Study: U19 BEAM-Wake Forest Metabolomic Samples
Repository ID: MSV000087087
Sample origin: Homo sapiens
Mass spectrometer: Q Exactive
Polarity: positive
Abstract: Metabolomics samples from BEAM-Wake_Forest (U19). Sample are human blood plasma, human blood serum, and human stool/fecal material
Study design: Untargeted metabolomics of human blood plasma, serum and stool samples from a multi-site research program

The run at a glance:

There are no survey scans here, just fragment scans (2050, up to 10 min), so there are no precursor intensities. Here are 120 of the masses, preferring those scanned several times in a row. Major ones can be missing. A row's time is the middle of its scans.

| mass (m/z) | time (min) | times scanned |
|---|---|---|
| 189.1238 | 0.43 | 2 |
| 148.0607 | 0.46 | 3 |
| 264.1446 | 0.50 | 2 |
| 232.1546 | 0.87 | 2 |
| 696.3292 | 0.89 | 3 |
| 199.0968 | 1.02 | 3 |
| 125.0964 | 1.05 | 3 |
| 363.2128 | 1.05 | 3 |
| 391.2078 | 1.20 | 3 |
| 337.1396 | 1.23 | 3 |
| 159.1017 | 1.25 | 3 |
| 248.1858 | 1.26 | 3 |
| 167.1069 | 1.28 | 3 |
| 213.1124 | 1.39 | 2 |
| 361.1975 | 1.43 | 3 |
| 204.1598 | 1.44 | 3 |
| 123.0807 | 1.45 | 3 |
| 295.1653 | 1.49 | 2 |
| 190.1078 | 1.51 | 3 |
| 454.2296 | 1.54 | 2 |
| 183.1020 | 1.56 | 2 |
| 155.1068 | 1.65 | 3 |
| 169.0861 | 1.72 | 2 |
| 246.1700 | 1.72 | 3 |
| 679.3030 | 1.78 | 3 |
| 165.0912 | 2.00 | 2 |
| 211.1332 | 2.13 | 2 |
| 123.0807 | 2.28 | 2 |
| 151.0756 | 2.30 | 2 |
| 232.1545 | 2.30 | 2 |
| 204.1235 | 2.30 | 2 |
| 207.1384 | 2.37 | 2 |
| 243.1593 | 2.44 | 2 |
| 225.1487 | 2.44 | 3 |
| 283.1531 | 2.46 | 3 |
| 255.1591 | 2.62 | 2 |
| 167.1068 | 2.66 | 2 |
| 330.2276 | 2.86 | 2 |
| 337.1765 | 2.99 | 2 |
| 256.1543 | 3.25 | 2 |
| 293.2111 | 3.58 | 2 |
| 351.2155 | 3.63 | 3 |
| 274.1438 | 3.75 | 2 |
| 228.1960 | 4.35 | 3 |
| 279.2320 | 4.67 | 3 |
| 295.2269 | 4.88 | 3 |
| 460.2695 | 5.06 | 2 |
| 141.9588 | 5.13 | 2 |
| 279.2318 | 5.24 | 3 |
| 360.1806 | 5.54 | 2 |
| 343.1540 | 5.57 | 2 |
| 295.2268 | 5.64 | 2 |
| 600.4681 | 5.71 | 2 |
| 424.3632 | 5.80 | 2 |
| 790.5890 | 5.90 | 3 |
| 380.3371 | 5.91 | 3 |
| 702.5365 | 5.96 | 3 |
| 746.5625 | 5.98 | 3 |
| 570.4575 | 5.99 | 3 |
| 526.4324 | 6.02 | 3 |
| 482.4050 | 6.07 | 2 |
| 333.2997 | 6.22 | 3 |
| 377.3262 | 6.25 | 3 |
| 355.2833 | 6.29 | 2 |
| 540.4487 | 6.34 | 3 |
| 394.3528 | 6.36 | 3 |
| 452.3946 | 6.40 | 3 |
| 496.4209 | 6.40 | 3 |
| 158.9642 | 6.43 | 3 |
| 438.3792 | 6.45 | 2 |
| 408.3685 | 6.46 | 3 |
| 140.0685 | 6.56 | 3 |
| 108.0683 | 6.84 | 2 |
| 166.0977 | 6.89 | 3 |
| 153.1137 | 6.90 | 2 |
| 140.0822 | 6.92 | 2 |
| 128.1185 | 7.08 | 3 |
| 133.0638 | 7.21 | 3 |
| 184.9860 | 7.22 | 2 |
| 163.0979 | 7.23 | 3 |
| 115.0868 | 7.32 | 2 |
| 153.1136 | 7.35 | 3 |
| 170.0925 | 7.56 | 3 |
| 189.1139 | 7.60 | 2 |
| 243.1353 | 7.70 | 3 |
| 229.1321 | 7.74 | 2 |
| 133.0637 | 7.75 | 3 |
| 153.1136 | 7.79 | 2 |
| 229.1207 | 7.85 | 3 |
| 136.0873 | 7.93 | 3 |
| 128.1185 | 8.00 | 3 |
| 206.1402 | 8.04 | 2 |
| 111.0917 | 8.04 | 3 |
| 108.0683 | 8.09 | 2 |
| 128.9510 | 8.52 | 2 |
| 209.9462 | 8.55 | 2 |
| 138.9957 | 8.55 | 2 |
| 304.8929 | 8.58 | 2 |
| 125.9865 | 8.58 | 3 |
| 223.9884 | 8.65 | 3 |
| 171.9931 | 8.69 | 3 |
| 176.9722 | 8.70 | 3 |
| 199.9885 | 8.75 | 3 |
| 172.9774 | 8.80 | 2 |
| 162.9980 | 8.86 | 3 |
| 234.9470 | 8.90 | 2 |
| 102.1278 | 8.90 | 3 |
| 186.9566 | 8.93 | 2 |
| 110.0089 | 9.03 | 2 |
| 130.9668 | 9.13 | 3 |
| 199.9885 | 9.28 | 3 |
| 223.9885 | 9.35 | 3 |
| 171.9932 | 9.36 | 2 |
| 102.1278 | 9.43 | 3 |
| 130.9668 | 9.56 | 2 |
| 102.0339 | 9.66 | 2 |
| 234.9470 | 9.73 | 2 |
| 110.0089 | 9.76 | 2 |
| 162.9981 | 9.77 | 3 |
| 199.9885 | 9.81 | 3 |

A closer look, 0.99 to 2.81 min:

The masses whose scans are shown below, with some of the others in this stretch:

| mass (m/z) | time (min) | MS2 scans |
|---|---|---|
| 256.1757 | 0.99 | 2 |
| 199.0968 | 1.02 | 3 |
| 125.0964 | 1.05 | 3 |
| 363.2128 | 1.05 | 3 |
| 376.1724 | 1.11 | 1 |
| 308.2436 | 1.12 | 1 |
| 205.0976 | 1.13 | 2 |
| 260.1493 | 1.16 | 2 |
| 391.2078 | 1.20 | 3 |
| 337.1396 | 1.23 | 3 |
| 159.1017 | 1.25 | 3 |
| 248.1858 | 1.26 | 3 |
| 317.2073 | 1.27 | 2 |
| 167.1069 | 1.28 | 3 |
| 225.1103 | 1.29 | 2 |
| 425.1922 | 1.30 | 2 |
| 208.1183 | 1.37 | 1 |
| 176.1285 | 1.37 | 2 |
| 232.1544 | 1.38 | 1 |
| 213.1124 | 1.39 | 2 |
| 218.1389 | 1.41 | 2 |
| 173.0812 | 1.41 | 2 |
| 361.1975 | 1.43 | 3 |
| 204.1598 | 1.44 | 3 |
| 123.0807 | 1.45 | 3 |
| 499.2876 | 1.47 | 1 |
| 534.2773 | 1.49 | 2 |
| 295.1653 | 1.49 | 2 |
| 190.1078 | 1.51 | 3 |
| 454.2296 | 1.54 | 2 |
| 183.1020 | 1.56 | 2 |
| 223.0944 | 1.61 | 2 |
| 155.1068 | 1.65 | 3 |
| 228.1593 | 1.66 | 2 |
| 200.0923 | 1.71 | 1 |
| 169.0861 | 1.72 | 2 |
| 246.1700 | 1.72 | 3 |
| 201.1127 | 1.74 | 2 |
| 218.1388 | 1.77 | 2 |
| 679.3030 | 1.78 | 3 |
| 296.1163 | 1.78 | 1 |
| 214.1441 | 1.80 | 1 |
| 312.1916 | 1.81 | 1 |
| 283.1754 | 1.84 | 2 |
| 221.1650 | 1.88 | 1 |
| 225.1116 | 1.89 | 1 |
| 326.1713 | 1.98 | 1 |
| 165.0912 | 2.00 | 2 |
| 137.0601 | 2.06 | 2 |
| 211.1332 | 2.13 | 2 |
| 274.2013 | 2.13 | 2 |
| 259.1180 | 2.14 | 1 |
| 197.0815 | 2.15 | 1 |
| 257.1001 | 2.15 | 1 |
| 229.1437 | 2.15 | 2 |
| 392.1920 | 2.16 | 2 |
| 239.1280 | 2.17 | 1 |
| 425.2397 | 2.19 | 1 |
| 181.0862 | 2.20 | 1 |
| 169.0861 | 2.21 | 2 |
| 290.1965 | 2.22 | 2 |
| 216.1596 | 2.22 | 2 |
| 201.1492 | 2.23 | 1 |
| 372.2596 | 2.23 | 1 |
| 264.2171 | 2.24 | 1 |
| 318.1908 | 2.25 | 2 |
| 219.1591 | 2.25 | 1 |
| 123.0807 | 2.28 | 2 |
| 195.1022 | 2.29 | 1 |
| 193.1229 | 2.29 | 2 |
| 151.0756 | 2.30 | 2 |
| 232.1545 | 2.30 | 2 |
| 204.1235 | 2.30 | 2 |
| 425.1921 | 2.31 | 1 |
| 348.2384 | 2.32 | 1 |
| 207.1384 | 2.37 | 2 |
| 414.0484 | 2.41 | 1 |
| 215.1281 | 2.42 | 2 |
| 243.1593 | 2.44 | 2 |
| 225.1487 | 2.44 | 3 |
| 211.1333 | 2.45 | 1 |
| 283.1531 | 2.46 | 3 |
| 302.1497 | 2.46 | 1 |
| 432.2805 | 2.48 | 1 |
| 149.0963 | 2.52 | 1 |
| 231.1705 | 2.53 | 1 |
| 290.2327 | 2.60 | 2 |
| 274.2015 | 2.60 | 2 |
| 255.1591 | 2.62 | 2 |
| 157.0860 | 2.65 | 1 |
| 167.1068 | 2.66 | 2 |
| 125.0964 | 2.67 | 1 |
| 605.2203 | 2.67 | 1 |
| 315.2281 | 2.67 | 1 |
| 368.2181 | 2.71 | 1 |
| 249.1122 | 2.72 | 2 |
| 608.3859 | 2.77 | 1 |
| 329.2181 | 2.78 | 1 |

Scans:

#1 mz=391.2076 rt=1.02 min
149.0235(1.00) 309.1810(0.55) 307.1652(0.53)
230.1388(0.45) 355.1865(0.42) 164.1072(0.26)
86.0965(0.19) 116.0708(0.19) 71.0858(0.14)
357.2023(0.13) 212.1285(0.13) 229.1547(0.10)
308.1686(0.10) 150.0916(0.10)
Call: Ion C17H31N2O8+, likely [M+H]+ of C17H30N2O8; structure open. Confidence 0.95. Class: Carboxylic acids and derivatives.
Annotated peaks:
- m/z 71.0858 C5H11+
- m/z 86.0965 C5H12N+
- m/z 116.0708 C5H10NO2+
- m/z 149.0235 C8H5O3+
- m/z 150.0916 C9H12NO+
- m/z 164.1072 C10H14NO+
- m/z 212.1285 C11H18NO3+
- m/z 229.1547 C11H21N2O3+
- m/z 230.1388 C11H20NO4+
- m/z 307.1652 C16H23N2O4+
- m/z 309.1810 C16H25N2O4+
- m/z 355.1865 C17H27N2O6+

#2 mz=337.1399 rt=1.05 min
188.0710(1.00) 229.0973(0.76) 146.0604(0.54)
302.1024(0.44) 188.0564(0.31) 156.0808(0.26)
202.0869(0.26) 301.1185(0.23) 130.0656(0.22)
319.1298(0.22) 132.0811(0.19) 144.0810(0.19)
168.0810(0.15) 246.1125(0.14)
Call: Ion C16H21N2O6+, likely [M+H]+ of C16H20N2O6; structure open. Confidence 0.98.
Annotated peaks:
- m/z 130.0656 C9H8N+
- m/z 132.0811 C9H10N+
- m/z 144.0810 C10H10N+
- m/z 146.0604 C9H8NO+
- m/z 156.0808 C11H10N+
- m/z 168.0810 C12H10N+
- m/z 188.0564 C7H10NO5+
- m/z 188.0710 C11H10NO2+
- m/z 202.0869 C12H12NO2+
- m/z 229.0973 C13H13N2O2+
- m/z 246.1125 C14H16NO3+
- m/z 301.1185 C16H17N2O4+
- m/z 302.1024 C16H16NO5+
- m/z 319.1298 C16H19N2O5+
Chance of each structure for C16H20N2O6 [M+H]+:
- NC(Cc1cn(C2OCC(O)C(O)C2O)c2ccccc12)C(=O)O (0.08)
- NC(Cc1c(C2OCC(O)C(O)C2O)[nH]c2ccccc12)C(=O)O (0.08)
- NC(Cc1cn(C2OC(CO)C(O)C2O)c2ccccc12)C(=O)O (in silico) (0.05)
- O=C(O)C1Cc2c([nH]c3ccccc23)C(C(O)C(O)C(O)CO)N1 (0.05)
- not listed (0.74)

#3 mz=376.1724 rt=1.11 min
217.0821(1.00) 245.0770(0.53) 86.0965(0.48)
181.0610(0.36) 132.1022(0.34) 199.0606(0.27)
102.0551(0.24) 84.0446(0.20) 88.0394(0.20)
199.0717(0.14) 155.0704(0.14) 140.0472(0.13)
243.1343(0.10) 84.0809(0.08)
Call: Ion C15H26N3O8+, likely [M+H]+ of C15H25N3O8; structure open. Confidence 0.97. Class: Polypeptides.
Annotated peaks:
- m/z 84.0446 C4H6NO+
- m/z 84.0809 C5H10N+
- m/z 86.0965 C5H12N+
- m/z 88.0394 C3H6NO2+
- m/z 102.0551 C4H8NO2+
- m/z 132.1022 C6H14NO2+
- m/z 140.0472 C7H8O3+•
- m/z 155.0704 C8H11O3+
- m/z 181.0610 C8H9N2O3+
- m/z 199.0606 C9H11O5+
- m/z 199.0717 C8H11N2O4+
- m/z 217.0821 C8H13N2O5+
- m/z 243.1343 C11H19N2O4+
- m/z 245.0770 C9H13N2O6+
Chance of each structure for C15H25N3O8 [M+H]+:
- Asp-Glu-Leu, CC(C)CC(NC(=O)C(CCC(=O)O)NC(=O)C(N)CC(=O)O)C(=O)O (0.10)
- Asp-Glu-Ile, CCC(C)C(NC(=O)C(CCC(=O)O)NC(=O)C(N)CC(=O)O)C(=O)O (0.07)
- Glu-Asp-Ile, CCC(C)C(NC(=O)C(CC(=O)O)NC(=O)C(N)CCC(=O)O)C(=O)O (0.04)
- not listed (0.79)

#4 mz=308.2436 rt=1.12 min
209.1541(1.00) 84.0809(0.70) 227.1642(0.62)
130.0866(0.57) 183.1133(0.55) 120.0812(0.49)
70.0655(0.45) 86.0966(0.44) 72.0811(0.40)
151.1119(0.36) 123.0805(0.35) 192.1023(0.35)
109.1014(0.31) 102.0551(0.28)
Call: Composition C15H34NO5+; not identified further. Confidence 0.93.
Annotated peaks:
- m/z 109.1014 C8H13+
- m/z 123.0805 C8H11O+
- m/z 151.1119 C10H15O+
- m/z 209.1541 C13H21O2+
- m/z 227.1642 C13H23O3+

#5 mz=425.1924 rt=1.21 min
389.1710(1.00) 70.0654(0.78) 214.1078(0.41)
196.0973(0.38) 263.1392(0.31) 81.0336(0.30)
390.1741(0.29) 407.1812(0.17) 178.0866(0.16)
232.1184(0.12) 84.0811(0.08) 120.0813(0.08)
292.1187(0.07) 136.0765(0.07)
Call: Ion C20H29N2O8+, likely [M+H]+ of C20H28N2O8; structure open. Confidence 0.98. Class: Carboxylic acids and derivatives.
Annotated peaks:
- m/z 70.0654 C4H8N+
- m/z 81.0336 C5H5O+
- m/z 84.0811 C5H10N+
- m/z 120.0813 C8H10N+
- m/z 136.0765 C8H10NO+
- m/z 178.0866 C10H12NO2+
- m/z 196.0973 C10H14NO3+
- m/z 214.1078 C10H16NO4+
- m/z 232.1184 C10H18NO5+
- m/z 263.1392 C14H19N2O3+
- m/z 292.1187 C15H18NO5+
- m/z 389.1710 C20H25N2O6+
- m/z 407.1812 C20H27N2O7+
Chance of each structure for C20H28N2O8 [M+H]+:
- O=C(O)C(Cc1ccccc1)NC(=O)C1CCCN1CC(=O)C(O)C(O)C(O)CO (in silico) (0.10)
- O=C(O)C(Cc1ccccc1)NC(=O)C1CCCN1CC1(O)OC(CO)C(O)C1O (in silico) (0.09)
- not listed (0.81)

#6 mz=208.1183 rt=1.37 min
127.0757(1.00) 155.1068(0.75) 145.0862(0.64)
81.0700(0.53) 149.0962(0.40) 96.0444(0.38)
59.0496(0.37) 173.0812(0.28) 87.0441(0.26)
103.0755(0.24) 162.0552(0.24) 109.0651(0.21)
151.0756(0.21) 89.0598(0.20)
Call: Composition C8H18NO5+; not identified further. Confidence 0.97.
Annotated peaks:
- m/z 59.0496 C3H7O+
- m/z 81.0700 C6H9+
- m/z 87.0441 C4H7O2+
- m/z 89.0598 C4H9O2+
- m/z 103.0755 C5H11O2+
- m/z 109.0651 C7H9O+
- m/z 127.0757 C7H11O2+
- m/z 145.0862 C7H13O3+
- m/z 173.0812 C8H13O4+

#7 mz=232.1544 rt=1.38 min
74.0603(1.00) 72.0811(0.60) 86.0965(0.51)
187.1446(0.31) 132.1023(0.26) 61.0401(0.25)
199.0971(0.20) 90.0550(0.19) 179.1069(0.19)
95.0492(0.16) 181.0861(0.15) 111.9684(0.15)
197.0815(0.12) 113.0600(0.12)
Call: Composition C11H22NO4+; not identified further. Confidence 0.98. Class: Carboxylic acids and derivatives. A better scan would help confirm this.
Annotated peaks:
- m/z 72.0811 C4H10N+
- m/z 74.0603 C3H8NO+
- m/z 86.0965 C5H12N+
- m/z 90.0550 C3H8NO2+
- m/z 95.0492 C6H7O+
- m/z 113.0600 C6H9O2+
- m/z 132.1023 C6H14NO2+
- m/z 179.1069 C11H15O2+

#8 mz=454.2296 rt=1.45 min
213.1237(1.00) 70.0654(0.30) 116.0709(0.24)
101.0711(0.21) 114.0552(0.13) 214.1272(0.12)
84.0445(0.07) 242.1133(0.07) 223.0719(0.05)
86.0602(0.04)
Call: Composition C20H32N5O7+; not identified further. Confidence 0.98. Class: Polypeptides.
Annotated peaks:
- m/z 70.0654 C4H8N+
- m/z 84.0445 C4H6NO+
- m/z 86.0602 C4H8NO+
- m/z 101.0711 C4H9N2O+
- m/z 114.0552 C5H8NO2+
- m/z 116.0709 C5H10NO2+
- m/z 213.1237 C10H17N2O3+
- m/z 223.0719 C10H11N2O4+
- m/z 242.1133 C10H16N3O4+

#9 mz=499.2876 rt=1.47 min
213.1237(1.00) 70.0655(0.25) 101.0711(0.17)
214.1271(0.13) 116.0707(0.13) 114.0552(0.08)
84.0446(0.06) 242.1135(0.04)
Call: By mass alone: 116.0707 C5H10NO2+, 114.0552 C5H8NO2+, 101.0711 C4H9N2O+, 84.0446 C4H6NO+, 70.0655 C4H8N+. Often a marker: 70.0655 (proline immonium); isomers are possible. Formula candidates: C22H39N6O7+, score 0.22. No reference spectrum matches.

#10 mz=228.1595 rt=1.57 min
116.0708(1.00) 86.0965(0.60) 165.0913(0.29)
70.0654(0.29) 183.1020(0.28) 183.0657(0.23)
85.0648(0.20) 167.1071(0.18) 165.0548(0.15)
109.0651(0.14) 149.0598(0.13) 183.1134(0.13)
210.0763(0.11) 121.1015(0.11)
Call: Composition C12H22NO3+; not identified further. Confidence 1.00.
Annotated peaks:
- m/z 70.0654 C4H8N+
- m/z 85.0648 C5H9O+
- m/z 86.0965 C5H12N+
- m/z 109.0651 C7H9O+
- m/z 116.0708 C5H10NO2+
- m/z 121.1015 C9H13+
- m/z 165.0913 C10H13O2+
- m/z 167.1071 C10H15O2+
- m/z 183.1020 C10H15O3+

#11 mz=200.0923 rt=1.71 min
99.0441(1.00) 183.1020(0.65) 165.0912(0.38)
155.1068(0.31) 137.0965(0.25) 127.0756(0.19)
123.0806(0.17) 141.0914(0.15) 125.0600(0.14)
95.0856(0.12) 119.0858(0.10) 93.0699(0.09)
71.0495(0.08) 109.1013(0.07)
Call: Best ion formula, uncertain: C9H14NO4+. This ion alone may not settle the call. Confidence 0.63.
Annotated peaks:
- m/z 71.0495 C4H7O+
- m/z 93.0699 C7H9+
- m/z 95.0856 C7H11+
- m/z 99.0441 C5H7O2+
- m/z 109.1013 C8H13+
- m/z 123.0806 C8H11O+
- m/z 125.0600 C7H9O2+
- m/z 127.0756 C7H11O2+
- m/z 141.0914 C8H13O2+

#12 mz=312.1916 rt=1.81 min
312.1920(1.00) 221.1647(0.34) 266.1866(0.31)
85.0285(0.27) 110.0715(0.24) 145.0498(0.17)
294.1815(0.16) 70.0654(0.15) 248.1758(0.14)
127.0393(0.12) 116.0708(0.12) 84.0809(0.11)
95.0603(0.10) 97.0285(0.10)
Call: Level 4: C15H25N3O4 | [M+H]+.
Annotated peaks:
- m/z 70.0654 C4H8N+
- m/z 84.0809 C5H10N+
- m/z 85.0285 C4H5O2+
- m/z 95.0603 C5H7N2+
- m/z 97.0285 C5H5O2+
- m/z 110.0715 C5H8N3+
- m/z 116.0708 C5H10NO2+
- m/z 127.0393 C6H7O3+
- m/z 145.0498 C6H9O4+
- m/z 221.1647 C13H21N2O+
- m/z 248.1758 C14H22N3O+
- m/z 266.1866 C14H24N3O2+
- m/z 294.1815 C15H24N3O3+
- m/z 312.1920 precursor

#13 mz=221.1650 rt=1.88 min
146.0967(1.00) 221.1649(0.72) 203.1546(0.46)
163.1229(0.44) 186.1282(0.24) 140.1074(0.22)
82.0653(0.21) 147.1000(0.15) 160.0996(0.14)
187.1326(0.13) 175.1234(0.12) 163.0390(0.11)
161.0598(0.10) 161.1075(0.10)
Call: Ion C13H21N2O+, likely [M+H]+ of C13H20N2O; structure open. Confidence 0.85.
Annotated peaks:
- m/z 82.0653 C5H8N+
- m/z 140.1074 C8H14NO+
- m/z 146.0967 C10H12N+
- m/z 160.0996 C10H12N2+•
- m/z 161.1075 C10H13N2+
- m/z 163.1229 C10H15N2+
- m/z 175.1234 C11H15N2+
- m/z 186.1282 C13H16N+
- m/z 203.1546 C13H19N2+
- m/z 221.1649 precursor

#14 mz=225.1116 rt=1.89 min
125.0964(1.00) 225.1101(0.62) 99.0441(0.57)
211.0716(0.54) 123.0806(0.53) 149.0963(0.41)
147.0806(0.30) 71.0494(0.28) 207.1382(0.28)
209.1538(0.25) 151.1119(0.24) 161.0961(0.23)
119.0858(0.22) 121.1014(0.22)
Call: Precursor loses CH2O2 + H2O to 161.0961, C2H2O3 to 151.1119. By mass alone: 151.1119 C10H15O+, 149.0963 C10H13O+, 125.0964 C8H13O+, 123.0806 C8H11O+, 121.1014 C9H13+, 119.0858 C9H11+, 99.0441 C5H7O2+, 71.0494 C4H7O+. Formula: undetermined. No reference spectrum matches.

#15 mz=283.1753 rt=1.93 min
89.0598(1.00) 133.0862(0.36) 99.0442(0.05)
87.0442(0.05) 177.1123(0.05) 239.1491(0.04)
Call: Composition C12H27O7+; not identified further. Confidence 1.00. Class: Organooxygen compounds.
Annotated peaks:
- m/z 87.0442 C4H7O2+
- m/z 89.0598 C4H9O2+
- m/z 99.0442 C5H7O2+
- m/z 133.0862 C6H13O3+
- m/z 177.1123 C8H17O4+
- m/z 239.1491 C10H23O6+

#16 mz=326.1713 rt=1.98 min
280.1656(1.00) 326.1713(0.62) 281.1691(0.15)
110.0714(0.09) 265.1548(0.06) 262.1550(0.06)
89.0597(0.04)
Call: Ion C15H24N3O5+, likely [M+H]+ of C15H23N3O5; structure open. Confidence 0.81. Class: Carboxylic acids and derivatives.
Annotated peaks:
- m/z 89.0597 C4H9O2+
- m/z 110.0714 C5H8N3+
- m/z 262.1550 C14H20N3O2+
- m/z 265.1548 C14H21N2O3+
- m/z 280.1656 C14H22N3O3+
- m/z 326.1713 precursor
Chance of each structure for C15H23N3O5 [M+H]+:
- O=C(O)CCCCCCCC(=O)NC(Cc1cnc[nH]1)C(=O)O (in silico) (0.20)
- not listed (0.80)

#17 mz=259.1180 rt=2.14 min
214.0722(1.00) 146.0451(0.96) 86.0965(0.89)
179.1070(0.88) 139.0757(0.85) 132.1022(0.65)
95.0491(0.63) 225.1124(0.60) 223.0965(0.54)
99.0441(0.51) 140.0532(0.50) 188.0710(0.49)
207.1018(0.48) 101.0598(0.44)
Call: Precursor loses 2 H2O to 223.0965. By mass alone: 139.0757 C8H11O2+, 101.0598 C5H9O2+, 99.0441 C5H7O2+, 95.0491 C6H7O+, 86.0965 C5H12N+. Often a marker: 86.0965 (leucine or isoleucine immonium); isomers are possible. Formula: undetermined. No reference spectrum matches.

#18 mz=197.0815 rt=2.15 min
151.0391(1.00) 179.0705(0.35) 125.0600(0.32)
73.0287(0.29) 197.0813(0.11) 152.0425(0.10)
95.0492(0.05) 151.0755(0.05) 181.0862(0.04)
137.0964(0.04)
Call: Tentatively beta-Hydroxypropiovanillone, COc1cc(C(=O)CCO)ccc1O (C10H12O4, [M+H]+). Confidence 0.56. Class: Organooxygen compounds.
Annotated peaks:
- m/z 73.0287 C3H5O2+
- m/z 95.0492 C6H7O+
- m/z 125.0600 C7H9O2+
- m/z 151.0391 C8H7O3+
- m/z 151.0755 C9H11O2+
- m/z 179.0705 C10H11O3+
- m/z 197.0813 precursor
Chance of each structure for C10H12O4 [M+H]+:
- beta-Hydroxypropiovanillone, COc1cc(C(=O)CCO)ccc1O (0.56)
- 3-hydroxy-1-(3-hydroxy-4-methoxyphenyl)propan-1-one, COc1ccc(C(=O)CCO)cc1O (0.03)
- not listed (0.41)

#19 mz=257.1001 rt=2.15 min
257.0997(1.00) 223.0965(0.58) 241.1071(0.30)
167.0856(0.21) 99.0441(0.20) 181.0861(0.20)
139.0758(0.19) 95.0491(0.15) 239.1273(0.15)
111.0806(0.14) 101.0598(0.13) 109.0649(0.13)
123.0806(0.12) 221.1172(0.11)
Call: By mass alone: 111.0806 C7H11O+, 101.0598 C5H9O2+, 99.0441 C5H7O2+, 95.0491 C6H7O+. Formula: undetermined. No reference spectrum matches.

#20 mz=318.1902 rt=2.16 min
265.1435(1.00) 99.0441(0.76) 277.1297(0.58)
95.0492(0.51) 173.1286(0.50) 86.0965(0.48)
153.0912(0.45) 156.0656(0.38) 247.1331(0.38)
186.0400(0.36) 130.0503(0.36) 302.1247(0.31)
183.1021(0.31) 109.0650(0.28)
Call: Best ion formula, uncertain: C15H28NO6+. A better scan would help confirm this. Confidence 0.67.
Annotated peaks:
- m/z 86.0965 C5H12N+
- m/z 95.0492 C6H7O+
- m/z 99.0441 C5H7O2+
- m/z 109.0650 C7H9O+
- m/z 130.0503 C5H8NO3+
- m/z 153.0912 C9H13O2+
- m/z 156.0656 C7H10NO3+
- m/z 183.1021 C10H15O3+
- m/z 247.1331 C15H19O3+
- m/z 265.1435 C15H21O4+

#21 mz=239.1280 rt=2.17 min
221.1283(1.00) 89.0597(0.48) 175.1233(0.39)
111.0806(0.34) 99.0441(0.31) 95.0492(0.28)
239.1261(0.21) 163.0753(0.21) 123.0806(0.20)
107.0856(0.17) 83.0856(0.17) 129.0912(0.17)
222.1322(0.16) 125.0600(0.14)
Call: Precursor loses C5H8O4 to 107.0856. By mass alone: 129.0912 C7H13O2+, 125.0600 C7H9O2+, 123.0806 C8H11O+, 111.0806 C7H11O+, 107.0856 C8H11+, 99.0441 C5H7O2+, 95.0492 C6H7O+, 89.0597 C4H9O2+, 83.0856 C6H11+. Often a marker: 89.0597 (polyethylene glycol unit); isomers are possible. Formula: undetermined. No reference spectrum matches.

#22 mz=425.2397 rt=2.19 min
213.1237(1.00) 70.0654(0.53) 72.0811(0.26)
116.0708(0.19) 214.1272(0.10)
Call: Composition C20H33N4O6+; not identified further. Confidence 0.99. Class: Polypeptides.
Annotated peaks:
- m/z 70.0654 C4H8N+
- m/z 72.0811 C4H10N+
- m/z 116.0708 C5H10NO2+
- m/z 213.1237 C10H17N2O3+

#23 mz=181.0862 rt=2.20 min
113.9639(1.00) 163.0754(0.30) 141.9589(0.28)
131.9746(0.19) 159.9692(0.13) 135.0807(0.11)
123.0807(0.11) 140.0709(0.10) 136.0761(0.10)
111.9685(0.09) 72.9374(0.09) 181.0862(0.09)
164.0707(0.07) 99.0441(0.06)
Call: Composition C10H13O3+; not identified further. A better scan would help confirm this. Much of the strong signal is not assigned to this ion.

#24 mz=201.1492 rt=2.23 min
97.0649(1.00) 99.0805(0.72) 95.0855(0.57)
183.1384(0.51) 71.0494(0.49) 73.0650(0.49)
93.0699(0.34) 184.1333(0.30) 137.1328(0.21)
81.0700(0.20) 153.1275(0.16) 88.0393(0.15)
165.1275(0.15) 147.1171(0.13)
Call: Ion C11H21O3+, likely [M+H]+ of C11H20O3; structure open. Confidence 0.85.
Annotated peaks:
- m/z 71.0494 C4H7O+
- m/z 73.0650 C4H9O+
- m/z 81.0700 C6H9+
- m/z 93.0699 C7H9+
- m/z 95.0855 C7H11+
- m/z 97.0649 C6H9O+
- m/z 99.0805 C6H11O+
- m/z 137.1328 C10H17+
- m/z 147.1171 C11H15+
- m/z 153.1275 C10H17O+
- m/z 165.1275 C11H17O+
- m/z 183.1384 C11H19O2+

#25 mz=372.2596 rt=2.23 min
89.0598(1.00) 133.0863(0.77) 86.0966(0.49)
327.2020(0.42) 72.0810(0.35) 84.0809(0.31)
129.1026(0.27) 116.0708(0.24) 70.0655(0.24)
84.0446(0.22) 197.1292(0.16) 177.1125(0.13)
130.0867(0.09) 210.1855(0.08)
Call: Best ion formula, uncertain: C16H38NO8+. A better scan would help confirm this. Confidence 0.83.
Annotated peaks:
- m/z 89.0598 C4H9O2+
- m/z 133.0863 C6H13O3+
- m/z 177.1125 C8H17O4+
- m/z 210.1855 C13H24NO+
- m/z 327.2020 C14H31O8+

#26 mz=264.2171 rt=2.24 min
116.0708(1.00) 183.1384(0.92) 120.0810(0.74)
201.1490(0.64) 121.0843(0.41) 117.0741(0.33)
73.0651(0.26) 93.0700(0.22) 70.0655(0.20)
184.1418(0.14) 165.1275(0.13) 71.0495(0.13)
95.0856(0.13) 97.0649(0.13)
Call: Best ion formula, uncertain: C13H30NO4+. Confidence 0.81.
Annotated peaks:
- m/z 71.0495 C4H7O+
- m/z 73.0651 C4H9O+
- m/z 93.0700 C7H9+
- m/z 95.0856 C7H11+
- m/z 97.0649 C6H9O+
- m/z 165.1275 C11H17O+
- m/z 183.1384 C11H19O2+
- m/z 201.1490 C11H21O3+

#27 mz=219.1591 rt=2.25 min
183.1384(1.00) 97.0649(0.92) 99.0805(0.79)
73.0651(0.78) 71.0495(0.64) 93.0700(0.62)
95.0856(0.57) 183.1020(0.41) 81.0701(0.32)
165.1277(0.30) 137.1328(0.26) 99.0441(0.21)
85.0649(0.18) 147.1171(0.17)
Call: Ion C11H23O4+, likely [M+H]+ of C11H22O4; structure open. Confidence 0.94.
Annotated peaks:
- m/z 71.0495 C4H7O+
- m/z 73.0651 C4H9O+
- m/z 81.0701 C6H9+
- m/z 85.0649 C5H9O+
- m/z 93.0700 C7H9+
- m/z 95.0856 C7H11+
- m/z 97.0649 C6H9O+
- m/z 99.0441 C5H7O2+
- m/z 99.0805 C6H11O+
- m/z 137.1328 C10H17+
- m/z 147.1171 C11H15+
- m/z 165.1277 C11H17O+
- m/z 183.1384 C11H19O2+

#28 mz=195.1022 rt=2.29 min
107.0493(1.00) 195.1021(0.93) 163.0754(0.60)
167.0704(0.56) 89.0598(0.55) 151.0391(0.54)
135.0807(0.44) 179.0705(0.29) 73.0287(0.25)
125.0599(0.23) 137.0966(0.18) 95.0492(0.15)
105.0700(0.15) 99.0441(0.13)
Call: Ion C11H15O3+, likely [M+H]+ of C11H14O3; structure open. Confidence 0.89.
Annotated peaks:
- m/z 73.0287 C3H5O2+
- m/z 95.0492 C6H7O+
- m/z 99.0441 C5H7O2+
- m/z 105.0700 C8H9+
- m/z 107.0493 C7H7O+
- m/z 125.0599 C7H9O2+
- m/z 135.0807 C9H11O+
- m/z 137.0966 C9H13O+
- m/z 151.0391 C8H7O3+
- m/z 163.0754 C10H11O2+
- m/z 167.0704 C9H11O3+
- m/z 179.0705 C10H11O3+
- m/z 195.1021 precursor

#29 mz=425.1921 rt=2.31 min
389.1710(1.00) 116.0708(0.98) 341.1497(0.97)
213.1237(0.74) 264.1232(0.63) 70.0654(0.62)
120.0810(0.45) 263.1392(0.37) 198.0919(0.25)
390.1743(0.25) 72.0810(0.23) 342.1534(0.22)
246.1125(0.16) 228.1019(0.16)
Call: Ion C20H29N2O8+, likely [M+H]+ of C20H28N2O8; structure open. Confidence 0.94. Class: Carboxylic acids and derivatives.
Annotated peaks:
- m/z 70.0654 C4H8N+
- m/z 72.0810 C4H10N+
- m/z 116.0708 C5H10NO2+
- m/z 120.0810 C8H10N+
- m/z 198.0919 C13H12NO+
- m/z 213.1237 C10H17N2O3+
- m/z 228.1019 C14H14NO2+
- m/z 246.1125 C14H16NO3+
- m/z 263.1392 C14H19N2O3+
- m/z 264.1232 C14H18NO4+
- m/z 341.1497 C19H21N2O4+
- m/z 389.1710 C20H25N2O6+
Chance of each structure for C20H28N2O8 [M+H]+:
- O=C(CNC(Cc1ccccc1)C(=O)N1CCCC1C(=O)O)C(O)C(O)C(O)CO (in silico) (0.13)
- O=C(O)C1CCCN1C(=O)C(Cc1ccccc1)NCC1(O)OC(CO)C(O)C1O (in silico) (0.04)
- not listed (0.83)

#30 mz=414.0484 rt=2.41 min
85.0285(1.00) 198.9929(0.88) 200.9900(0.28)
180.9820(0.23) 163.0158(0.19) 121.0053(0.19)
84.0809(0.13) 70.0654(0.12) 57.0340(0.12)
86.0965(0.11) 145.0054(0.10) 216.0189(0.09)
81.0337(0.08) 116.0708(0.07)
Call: Composition C12H23Cl3NO8+; not identified further. Confidence 1.00. Class: Organooxygen compounds.
Annotated peaks:
- m/z 57.0340 C3H5O+
- m/z 81.0337 C5H5O+
- m/z 85.0285 C4H5O2+
- m/z 121.0053 C4H6ClO2+
- m/z 145.0054 C6H6ClO2+
- m/z 163.0158 C6H8ClO3+
- m/z 180.9820 C6H7Cl2O2+
- m/z 198.9929 C6H9Cl2O3+
- m/z 216.0189 C6H12Cl2NO3+

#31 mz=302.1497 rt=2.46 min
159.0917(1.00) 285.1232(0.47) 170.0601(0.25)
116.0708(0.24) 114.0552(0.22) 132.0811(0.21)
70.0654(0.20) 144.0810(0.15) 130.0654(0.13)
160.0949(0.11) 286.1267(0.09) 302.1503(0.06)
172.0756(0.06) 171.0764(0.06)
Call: C16H19N3O3, [M+H]+: trp-pro or an isomer (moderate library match). NC(Cc1c[nH]c2ccccc12)C(=O)N1CCCC1C(=O)O. Belongs to Organic acids and derivatives > Carboxylic acids and derivatives.
Annotated peaks:
- m/z 132.0811 C9H10N+
- m/z 144.0810 C10H10N+
- m/z 159.0917 C10H11N2+
- m/z 170.0601 C11H8NO+
- m/z 285.1232 C16H17N2O3+
- m/z 302.1503 precursor

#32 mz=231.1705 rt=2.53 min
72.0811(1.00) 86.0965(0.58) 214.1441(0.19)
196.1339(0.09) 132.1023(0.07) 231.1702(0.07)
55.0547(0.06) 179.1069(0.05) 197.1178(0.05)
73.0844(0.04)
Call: Composition C11H23N2O3+; not identified further. Confidence 1.00. Class: Carboxylic acids and derivatives.
Annotated peaks:
- m/z 55.0547 C4H7+
- m/z 72.0811 C4H10N+
- m/z 86.0965 C5H12N+
- m/z 132.1023 C6H14NO2+
- m/z 196.1339 C11H18NO2+
- m/z 214.1441 C11H20NO3+
- m/z 231.1702 precursor

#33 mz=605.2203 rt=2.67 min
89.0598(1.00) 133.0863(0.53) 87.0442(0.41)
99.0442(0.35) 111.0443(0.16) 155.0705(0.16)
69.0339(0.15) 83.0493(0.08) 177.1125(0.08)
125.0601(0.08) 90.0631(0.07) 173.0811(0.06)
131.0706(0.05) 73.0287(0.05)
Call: Tentatively Lyoniresinol 9'-glucoside, COc1cc(C2c3c(cc(OC)c(O)c3OC)CC(CO)C2COC2OC(CO)C(O)C(O)C2O)cc(OC)c1O or a related isomer (C28H38O13, [M+Na]+). Confidence 0.58. Class: Lignan glycosides. This ion alone may not settle the call.
Annotated peaks:
- m/z 69.0339 C4H5O+
- m/z 73.0287 C3H5O2+
- m/z 83.0493 C5H7O+
- m/z 87.0442 C4H7O2+
- m/z 89.0598 C4H9O2+
- m/z 99.0442 C5H7O2+
- m/z 111.0443 C6H7O2+
- m/z 125.0601 C7H9O2+
- m/z 131.0706 C6H11O3+
- m/z 133.0863 C6H13O3+
- m/z 155.0705 C8H11O3+
- m/z 173.0811 C8H13O4+
- m/z 177.1125 C8H17O4+

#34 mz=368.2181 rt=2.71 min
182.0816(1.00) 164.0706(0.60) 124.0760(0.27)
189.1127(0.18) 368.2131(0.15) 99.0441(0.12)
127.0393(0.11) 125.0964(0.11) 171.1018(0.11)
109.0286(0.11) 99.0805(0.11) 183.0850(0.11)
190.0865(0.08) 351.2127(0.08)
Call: Formula candidates: C18H30N3O5+, score 0.74. Top candidate: [M+H]+ of C18H29N3O5. If C18H30N3O5+: peaks explained: 190.0865 C11H12NO2+, 189.1127 C9H17O4+, 182.0816 C9H12NO3+, 171.1018 C9H15O3+, 164.0706 C9H10NO2+, 127.0393 C6H7O3+, 125.0964 C8H13O+, 124.0760 C7H10NO+, 109.0286 C6H5O2+, 99.0805 C6H11O+, 99.0441 C5H7O2+. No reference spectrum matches.

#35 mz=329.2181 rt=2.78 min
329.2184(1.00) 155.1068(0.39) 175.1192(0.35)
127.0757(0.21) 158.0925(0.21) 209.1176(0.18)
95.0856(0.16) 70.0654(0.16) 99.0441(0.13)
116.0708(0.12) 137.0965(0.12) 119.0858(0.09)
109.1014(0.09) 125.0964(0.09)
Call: Ion C15H29N4O4+, likely [M+H]+ of C15H28N4O4; structure open. Confidence 0.93. Class: Carboxylic acids and derivatives.
Annotated peaks:
- m/z 70.0654 C4H8N+
- m/z 95.0856 C7H11+
- m/z 99.0441 C5H7O2+
- m/z 109.1014 C8H13+
- m/z 116.0708 C5H10NO2+
- m/z 119.0858 C9H11+
- m/z 125.0964 C8H13O+
- m/z 127.0757 C7H11O2+
- m/z 137.0965 C9H13O+
- m/z 155.1068 C9H15O2+
- m/z 158.0925 C6H12N3O2+
- m/z 175.1192 C6H15N4O2+
- m/z 209.1176 C12H17O3+
- m/z 329.2184 precursor

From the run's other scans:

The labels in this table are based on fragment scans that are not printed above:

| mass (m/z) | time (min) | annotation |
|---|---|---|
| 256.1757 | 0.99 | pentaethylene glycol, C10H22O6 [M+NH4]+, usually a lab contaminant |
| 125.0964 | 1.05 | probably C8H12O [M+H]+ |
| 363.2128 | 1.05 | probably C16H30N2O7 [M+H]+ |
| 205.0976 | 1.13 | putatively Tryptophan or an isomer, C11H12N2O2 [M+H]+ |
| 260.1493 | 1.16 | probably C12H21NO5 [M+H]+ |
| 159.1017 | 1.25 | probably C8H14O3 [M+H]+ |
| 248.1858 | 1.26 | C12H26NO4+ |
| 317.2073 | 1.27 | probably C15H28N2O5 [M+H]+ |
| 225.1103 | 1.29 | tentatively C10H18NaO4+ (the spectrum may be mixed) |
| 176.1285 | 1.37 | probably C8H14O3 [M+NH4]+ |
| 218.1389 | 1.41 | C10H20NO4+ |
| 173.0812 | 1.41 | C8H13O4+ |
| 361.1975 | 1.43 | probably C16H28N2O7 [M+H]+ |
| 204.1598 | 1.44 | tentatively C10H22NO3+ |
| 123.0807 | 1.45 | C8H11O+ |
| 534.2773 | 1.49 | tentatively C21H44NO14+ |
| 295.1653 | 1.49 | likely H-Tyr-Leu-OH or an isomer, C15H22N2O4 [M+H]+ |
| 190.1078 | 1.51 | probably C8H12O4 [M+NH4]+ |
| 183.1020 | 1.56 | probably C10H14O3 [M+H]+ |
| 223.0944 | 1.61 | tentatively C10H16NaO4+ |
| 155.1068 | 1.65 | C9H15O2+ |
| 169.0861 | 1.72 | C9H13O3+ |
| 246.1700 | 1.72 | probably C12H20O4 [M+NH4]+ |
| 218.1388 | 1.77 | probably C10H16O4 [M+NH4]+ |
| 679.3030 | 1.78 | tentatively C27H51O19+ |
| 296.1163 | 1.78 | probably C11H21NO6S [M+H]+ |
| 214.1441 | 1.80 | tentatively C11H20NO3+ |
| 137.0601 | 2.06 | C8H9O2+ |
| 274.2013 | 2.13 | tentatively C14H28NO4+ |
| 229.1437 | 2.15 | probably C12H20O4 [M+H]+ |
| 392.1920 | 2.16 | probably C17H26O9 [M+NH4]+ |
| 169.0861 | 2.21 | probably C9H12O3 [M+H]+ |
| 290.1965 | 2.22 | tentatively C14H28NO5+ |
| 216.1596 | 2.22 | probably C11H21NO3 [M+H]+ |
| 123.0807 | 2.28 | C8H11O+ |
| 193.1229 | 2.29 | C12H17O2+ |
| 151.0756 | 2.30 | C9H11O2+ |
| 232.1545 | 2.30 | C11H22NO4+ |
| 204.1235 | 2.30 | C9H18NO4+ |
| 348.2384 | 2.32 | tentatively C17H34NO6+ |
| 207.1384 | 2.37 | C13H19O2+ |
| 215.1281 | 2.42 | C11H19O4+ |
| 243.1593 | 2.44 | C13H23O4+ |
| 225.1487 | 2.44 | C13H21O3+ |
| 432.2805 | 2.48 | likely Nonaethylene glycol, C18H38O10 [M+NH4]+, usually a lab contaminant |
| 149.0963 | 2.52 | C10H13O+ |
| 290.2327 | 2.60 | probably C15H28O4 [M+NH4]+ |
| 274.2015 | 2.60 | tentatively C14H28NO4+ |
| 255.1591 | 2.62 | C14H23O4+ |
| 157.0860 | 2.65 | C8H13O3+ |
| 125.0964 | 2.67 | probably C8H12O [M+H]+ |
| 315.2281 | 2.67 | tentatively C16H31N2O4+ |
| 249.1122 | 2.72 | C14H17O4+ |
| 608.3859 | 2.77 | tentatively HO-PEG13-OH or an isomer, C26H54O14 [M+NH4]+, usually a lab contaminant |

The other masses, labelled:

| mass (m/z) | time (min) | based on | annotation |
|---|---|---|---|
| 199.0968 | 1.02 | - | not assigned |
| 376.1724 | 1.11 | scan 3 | probably C15H25N3O8 [M+H]+ |
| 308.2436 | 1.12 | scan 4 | C15H34NO5+ |
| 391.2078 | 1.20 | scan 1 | probably C17H30N2O8 [M+H]+ |
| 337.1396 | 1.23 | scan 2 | probably C16H20N2O6 [M+H]+ |
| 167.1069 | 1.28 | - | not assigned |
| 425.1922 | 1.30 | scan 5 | probably C20H28N2O8 [M+H]+ |
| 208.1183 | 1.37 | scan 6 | C8H18NO5+ |
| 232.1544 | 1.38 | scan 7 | probably C11H22NO4+ |
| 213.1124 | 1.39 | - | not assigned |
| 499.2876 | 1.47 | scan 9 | not assigned |
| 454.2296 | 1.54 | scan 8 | C20H32N5O7+ |
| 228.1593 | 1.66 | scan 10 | C12H22NO3+ |
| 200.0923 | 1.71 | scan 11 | tentatively C9H14NO4+ |
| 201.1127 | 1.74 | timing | probably [M+H]+ of the molecule that gives 218.1388 (C10H16O4) |
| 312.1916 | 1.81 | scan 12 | probably C15H25N3O4 [M+H]+ |
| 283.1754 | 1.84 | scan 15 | C12H27O7+ |
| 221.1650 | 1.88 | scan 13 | probably C13H20N2O [M+H]+ |
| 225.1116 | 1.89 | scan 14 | not assigned |
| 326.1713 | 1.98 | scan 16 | probably C15H23N3O5 [M+H]+ |
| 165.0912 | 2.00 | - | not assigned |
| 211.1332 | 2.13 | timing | probably [M+H-H2O]+ of the molecule that gives 229.1437 (C12H20O4) |
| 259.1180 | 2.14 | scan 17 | not assigned |
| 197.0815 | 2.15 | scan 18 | tentatively beta-Hydroxypropiovanillone, C10H12O4 [M+H]+ |
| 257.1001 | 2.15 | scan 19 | not assigned |
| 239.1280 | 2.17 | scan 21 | not assigned |
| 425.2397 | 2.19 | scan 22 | C20H33N4O6+ |
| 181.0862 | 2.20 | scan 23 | probably C10H13O3+ (the spectrum may be mixed) |
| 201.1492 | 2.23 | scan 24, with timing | probably [M+H-H2O]+ of the molecule that gives 219.1591 (C11H22O4) |
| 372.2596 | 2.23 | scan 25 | tentatively C16H38NO8+ |
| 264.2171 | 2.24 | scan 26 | tentatively C13H30NO4+ |
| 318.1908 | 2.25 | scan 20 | tentatively C15H28NO6+ |
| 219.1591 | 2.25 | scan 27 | probably C11H22O4 [M+H]+ |
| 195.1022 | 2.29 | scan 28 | probably C11H14O3 [M+H]+ |
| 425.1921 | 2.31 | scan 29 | probably C20H28N2O8 [M+H]+ |
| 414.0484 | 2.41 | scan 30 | C12H23Cl3NO8+ |
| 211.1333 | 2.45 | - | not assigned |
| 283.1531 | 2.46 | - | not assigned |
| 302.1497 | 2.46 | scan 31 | tentatively trp-pro or an isomer, C16H19N3O3 [M+H]+ |
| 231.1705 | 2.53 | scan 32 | C11H23N2O3+ |
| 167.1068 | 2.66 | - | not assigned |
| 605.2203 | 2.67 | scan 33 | tentatively Lyoniresinol 9'-glucoside or an isomer, C28H38O13 [M+Na]+ |
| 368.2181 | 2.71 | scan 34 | not assigned |
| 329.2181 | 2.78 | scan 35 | probably C15H28N4O4 [M+H]+ |

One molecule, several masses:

- At 1.77 min, 2 masses probably come from one molecule, C10H16O4: 218.1388 [M+NH4]+ and 201.1127 [M+H]+.
- At 2.15 min, 2 masses probably come from one molecule, C12H20O4: 229.1437 [M+H]+ and 211.1332 [M+H-H2O]+.
- At 2.25 min, 2 masses probably come from one molecule, C11H22O4: 219.1591 [M+H]+ and 201.1492 [M+H-H2O]+.